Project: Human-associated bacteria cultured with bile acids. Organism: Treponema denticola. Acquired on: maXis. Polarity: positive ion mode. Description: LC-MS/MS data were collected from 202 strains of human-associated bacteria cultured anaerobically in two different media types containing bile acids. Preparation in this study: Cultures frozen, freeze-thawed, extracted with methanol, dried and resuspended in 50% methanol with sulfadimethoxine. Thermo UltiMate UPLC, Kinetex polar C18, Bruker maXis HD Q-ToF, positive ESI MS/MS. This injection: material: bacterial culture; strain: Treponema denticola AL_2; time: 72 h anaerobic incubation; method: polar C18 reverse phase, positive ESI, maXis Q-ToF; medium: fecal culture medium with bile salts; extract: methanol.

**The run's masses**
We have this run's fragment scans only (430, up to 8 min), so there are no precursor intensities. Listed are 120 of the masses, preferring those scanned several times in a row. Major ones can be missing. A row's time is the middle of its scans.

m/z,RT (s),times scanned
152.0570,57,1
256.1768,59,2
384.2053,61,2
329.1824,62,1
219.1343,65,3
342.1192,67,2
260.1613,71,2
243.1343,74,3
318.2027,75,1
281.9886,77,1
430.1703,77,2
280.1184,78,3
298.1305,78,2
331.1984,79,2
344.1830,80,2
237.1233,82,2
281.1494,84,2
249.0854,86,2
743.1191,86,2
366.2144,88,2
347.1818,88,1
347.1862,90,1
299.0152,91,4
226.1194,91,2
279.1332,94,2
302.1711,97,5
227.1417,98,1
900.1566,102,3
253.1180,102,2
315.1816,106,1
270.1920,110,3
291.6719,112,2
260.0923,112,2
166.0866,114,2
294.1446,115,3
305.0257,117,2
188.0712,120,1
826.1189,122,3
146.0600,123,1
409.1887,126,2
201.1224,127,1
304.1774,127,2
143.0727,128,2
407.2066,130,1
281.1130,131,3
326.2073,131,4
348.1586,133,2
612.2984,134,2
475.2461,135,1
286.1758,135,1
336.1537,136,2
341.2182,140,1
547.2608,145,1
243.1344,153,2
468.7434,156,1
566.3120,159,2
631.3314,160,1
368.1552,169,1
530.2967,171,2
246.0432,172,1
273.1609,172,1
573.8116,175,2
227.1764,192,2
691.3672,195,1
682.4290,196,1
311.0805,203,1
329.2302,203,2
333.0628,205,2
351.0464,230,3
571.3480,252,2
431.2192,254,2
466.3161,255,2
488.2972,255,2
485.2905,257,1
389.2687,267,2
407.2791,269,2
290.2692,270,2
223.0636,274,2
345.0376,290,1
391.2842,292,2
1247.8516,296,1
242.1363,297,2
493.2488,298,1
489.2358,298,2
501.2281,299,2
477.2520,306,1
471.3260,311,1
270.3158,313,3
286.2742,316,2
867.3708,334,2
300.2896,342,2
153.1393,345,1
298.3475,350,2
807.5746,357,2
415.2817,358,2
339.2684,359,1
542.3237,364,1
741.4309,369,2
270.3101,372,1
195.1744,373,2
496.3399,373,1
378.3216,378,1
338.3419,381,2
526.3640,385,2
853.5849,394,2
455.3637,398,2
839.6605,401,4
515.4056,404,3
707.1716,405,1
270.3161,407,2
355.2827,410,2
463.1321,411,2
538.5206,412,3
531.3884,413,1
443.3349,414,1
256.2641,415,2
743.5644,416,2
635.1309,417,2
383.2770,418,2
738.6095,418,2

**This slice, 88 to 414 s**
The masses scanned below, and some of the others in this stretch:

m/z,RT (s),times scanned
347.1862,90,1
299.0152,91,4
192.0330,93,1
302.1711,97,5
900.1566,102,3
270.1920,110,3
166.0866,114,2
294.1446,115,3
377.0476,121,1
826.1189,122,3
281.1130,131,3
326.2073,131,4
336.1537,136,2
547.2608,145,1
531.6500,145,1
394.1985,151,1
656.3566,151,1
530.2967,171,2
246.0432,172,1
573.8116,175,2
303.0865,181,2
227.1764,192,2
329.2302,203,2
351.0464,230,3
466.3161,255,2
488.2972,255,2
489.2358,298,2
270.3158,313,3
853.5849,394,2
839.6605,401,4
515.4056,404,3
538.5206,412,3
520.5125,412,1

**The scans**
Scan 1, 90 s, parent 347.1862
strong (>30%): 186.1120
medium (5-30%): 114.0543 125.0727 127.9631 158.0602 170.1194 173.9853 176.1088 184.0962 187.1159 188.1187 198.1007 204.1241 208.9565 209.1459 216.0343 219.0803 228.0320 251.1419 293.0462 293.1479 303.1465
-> Low-mass fragments fit 114.0543 C5H8NO2+.

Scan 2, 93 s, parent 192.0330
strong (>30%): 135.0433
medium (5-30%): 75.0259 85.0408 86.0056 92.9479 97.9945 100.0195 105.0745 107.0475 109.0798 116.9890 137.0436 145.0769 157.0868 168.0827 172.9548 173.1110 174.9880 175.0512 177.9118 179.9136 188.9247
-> Ion formula probably C6H10NO4S+. This scan alone may not settle the call. Some main peaks are unassigned, so the spectrum may be mixed.

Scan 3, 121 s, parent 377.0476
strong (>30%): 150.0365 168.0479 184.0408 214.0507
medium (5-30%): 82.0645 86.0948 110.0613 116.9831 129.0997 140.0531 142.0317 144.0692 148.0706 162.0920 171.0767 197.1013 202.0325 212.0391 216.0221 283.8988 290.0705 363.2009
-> Low-mass fragments fit 82.0645 C5H8N+.

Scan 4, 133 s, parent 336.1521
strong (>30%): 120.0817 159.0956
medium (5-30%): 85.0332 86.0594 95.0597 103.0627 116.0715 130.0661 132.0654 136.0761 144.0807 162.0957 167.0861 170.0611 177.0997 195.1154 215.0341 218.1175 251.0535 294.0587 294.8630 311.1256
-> Low-mass fragments fit 144.0807 C10H10N+, 136.0761 C8H10NO+, 132.0654 C5H10NO3+, 120.0817 C8H10N+, 116.0715 C5H10NO2+, 95.0597 C5H7N2+, 86.0594 C4H8NO+. Commonly read as 136.0761 (tyrosine immonium), 120.0817 (phenylalanine immonium), though other structures fit.

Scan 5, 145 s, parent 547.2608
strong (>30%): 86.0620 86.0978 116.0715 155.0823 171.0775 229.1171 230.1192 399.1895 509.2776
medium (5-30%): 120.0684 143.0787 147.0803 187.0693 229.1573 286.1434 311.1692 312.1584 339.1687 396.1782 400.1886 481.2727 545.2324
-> Low-mass fragments fit 116.0715 C5H10NO2+.

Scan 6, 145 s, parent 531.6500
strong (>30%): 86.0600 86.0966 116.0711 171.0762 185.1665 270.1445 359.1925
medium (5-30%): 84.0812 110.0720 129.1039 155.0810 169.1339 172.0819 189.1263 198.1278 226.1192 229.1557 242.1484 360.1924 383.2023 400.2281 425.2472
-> Low-mass fragments fit 171.0762 C7H11N2O3+, 169.1339 C9H17N2O+, 116.0711 C5H10NO2+, 86.0966 C5H12N+, 86.0600 C4H8NO+, 84.0812 C5H10N+. Commonly read as 86.0966 (leucine or isoleucine immonium), 84.0812 (lysine or pipecolate immonium), though other structures fit.

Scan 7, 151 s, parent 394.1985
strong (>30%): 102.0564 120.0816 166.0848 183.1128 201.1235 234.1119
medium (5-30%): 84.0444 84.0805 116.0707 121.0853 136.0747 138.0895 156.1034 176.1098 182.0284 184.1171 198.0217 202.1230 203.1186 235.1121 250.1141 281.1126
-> [M+H]+ of C19H27N3O6; probably Glu-Val-Phe, CC(C)C(NC(=O)C(N)CCC(=O)O)C(=O)NC(Cc1ccccc1)C(=O)O or a near isomer. Estimated probability 0.77. Class: Polypeptides.
Peaks:
- 84.0444 C4H6NO+
- 84.0805 C5H10N+
- 116.0707 C5H10NO2+
- 120.0816 C8H10N+
- 136.0747 C8H10NO+
- 183.1128 C9H15N2O2+
- 201.1235 C9H17N2O3+ loss of C10H11NO3
- 202.1230 C13H16NO+ loss of C6H12N2O5
- 203.1186 C12H15N2O+ loss of C7H13NO5
- 234.1119 C13H16NO3+ loss of C6H12N2O3
- 235.1121 C17H15O+
- 281.1126 C13H17N2O5+ loss of C6H11NO

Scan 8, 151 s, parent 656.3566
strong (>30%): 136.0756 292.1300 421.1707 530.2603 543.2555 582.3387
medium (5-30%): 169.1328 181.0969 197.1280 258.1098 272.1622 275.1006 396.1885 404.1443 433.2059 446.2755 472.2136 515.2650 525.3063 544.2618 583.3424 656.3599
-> Not annotated.

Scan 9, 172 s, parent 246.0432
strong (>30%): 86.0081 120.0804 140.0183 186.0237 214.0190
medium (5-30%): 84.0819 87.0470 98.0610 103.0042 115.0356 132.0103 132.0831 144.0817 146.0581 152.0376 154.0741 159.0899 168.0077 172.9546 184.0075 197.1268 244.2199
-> Ion formula probably C9H12NO5S+. This scan alone may not settle the call.

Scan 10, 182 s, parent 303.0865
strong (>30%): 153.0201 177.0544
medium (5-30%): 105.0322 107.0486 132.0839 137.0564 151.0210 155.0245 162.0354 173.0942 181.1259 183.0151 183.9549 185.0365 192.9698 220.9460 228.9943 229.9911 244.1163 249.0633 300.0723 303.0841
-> Ion formula probably C16H15O6+. Some main peaks are unassigned, so the spectrum may be mixed.

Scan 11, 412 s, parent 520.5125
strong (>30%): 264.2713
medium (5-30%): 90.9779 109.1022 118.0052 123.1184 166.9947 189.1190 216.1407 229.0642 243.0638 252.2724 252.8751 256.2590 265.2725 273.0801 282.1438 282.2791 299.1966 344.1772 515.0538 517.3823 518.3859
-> Ion formula C34H66NO2+; adduct and structure open. This scan alone may not settle the call. Some main peaks are unassigned, so the spectrum may be mixed.

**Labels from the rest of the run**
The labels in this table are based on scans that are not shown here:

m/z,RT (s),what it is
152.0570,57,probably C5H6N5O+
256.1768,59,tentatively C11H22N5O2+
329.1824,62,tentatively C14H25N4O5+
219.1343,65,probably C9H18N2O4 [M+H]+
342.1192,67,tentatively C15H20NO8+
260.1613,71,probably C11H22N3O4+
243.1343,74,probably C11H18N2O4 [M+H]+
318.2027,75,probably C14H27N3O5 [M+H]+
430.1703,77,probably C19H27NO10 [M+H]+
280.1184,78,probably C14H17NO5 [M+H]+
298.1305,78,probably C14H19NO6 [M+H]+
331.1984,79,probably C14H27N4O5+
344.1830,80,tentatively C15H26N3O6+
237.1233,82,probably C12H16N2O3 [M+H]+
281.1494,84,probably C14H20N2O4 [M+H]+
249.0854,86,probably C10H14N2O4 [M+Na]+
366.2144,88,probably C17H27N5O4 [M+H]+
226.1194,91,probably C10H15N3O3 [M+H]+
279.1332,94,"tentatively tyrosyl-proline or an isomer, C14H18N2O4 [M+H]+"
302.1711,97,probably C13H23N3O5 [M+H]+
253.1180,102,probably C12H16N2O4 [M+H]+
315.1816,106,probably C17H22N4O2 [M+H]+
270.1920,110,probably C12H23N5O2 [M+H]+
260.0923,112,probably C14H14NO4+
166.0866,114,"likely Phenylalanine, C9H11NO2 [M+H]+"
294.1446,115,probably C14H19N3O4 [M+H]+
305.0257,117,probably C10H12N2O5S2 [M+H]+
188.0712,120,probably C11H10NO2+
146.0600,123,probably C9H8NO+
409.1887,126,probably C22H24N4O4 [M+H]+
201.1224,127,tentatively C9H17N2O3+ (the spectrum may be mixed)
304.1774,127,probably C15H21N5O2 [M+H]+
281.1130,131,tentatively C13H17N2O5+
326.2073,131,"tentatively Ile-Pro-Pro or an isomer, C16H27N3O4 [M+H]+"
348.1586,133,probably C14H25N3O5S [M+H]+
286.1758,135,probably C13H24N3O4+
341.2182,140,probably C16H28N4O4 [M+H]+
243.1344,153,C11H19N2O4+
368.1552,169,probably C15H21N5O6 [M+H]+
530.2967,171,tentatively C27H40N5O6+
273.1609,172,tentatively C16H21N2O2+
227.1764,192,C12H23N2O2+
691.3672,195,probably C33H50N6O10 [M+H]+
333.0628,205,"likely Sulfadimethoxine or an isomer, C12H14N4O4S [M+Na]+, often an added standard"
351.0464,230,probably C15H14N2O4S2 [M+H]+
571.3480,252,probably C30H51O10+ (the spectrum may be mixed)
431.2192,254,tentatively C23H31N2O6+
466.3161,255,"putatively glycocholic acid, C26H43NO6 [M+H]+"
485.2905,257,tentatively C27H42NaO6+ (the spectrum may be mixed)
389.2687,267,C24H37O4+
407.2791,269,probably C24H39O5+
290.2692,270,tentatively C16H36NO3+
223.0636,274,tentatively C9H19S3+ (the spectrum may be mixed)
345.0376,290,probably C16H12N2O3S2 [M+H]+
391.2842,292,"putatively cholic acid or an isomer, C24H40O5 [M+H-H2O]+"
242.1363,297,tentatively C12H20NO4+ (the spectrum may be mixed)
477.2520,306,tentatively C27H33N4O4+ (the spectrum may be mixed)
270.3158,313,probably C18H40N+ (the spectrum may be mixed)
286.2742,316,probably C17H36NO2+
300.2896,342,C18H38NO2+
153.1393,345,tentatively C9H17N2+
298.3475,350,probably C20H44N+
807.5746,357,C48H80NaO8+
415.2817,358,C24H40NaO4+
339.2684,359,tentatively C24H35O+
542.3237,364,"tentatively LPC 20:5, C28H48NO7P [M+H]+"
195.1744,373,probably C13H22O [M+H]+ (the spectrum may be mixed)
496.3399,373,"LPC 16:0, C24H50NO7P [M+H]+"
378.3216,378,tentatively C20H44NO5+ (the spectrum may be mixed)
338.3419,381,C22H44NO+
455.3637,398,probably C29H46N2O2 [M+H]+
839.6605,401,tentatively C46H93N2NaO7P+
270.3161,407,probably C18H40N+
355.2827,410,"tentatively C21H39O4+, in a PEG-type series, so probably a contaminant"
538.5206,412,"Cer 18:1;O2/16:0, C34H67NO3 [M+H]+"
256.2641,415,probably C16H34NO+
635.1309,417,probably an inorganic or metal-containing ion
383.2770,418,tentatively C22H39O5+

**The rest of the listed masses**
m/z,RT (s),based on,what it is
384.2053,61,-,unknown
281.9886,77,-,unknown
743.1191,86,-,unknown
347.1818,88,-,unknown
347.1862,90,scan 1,unknown
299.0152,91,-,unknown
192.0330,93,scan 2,tentatively C6H10NO4S+ (the spectrum may be mixed)
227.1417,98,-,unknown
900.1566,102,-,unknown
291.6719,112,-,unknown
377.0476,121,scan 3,unknown
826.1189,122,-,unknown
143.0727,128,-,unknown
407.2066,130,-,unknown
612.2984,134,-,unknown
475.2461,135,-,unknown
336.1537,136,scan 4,unknown
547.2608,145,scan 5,unknown
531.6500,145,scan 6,unknown
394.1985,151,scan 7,"likely Glu-Val-Phe or an isomer, C19H27N3O6 [M+H]+"
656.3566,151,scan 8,unknown
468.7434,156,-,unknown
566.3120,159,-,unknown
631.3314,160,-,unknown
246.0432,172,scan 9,tentatively C9H12NO5S+
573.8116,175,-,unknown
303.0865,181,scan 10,tentatively C16H15O6+ (the spectrum may be mixed)
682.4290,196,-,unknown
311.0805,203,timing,"probably [M+H]+ of the molecule that gives 333.0628 (likely Sulfadimethoxine or an isomer), often an added standard"
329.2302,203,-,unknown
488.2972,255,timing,probably [M+Na]+ of the molecule that gives 466.3161 (putatively glycocholic acid)
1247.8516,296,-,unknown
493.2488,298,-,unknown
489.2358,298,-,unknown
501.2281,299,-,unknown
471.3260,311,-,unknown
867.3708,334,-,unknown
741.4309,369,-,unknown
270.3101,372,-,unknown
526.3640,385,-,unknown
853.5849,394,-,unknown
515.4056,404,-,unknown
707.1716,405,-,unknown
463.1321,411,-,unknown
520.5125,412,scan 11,probably C34H66NO2+ (the spectrum may be mixed)
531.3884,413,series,"likely a PEG-type polymer or detergent, in a series with steps of C2H4O"
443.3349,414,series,"likely a PEG-type polymer or detergent, in a series with steps of C2H4O"
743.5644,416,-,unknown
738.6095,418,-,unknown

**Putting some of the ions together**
- At 205 s, 2 masses probably come from one molecule, likely Sulfadimethoxine or an isomer (C12H14N4O4S), often an added standard: 333.0628 [M+Na]+ and 311.0805 [M+H]+.
- At 255 s, 2 masses probably come from one molecule, putatively glycocholic acid (C26H43NO6): 466.3161 [M+H]+ and 488.2972 [M+Na]+.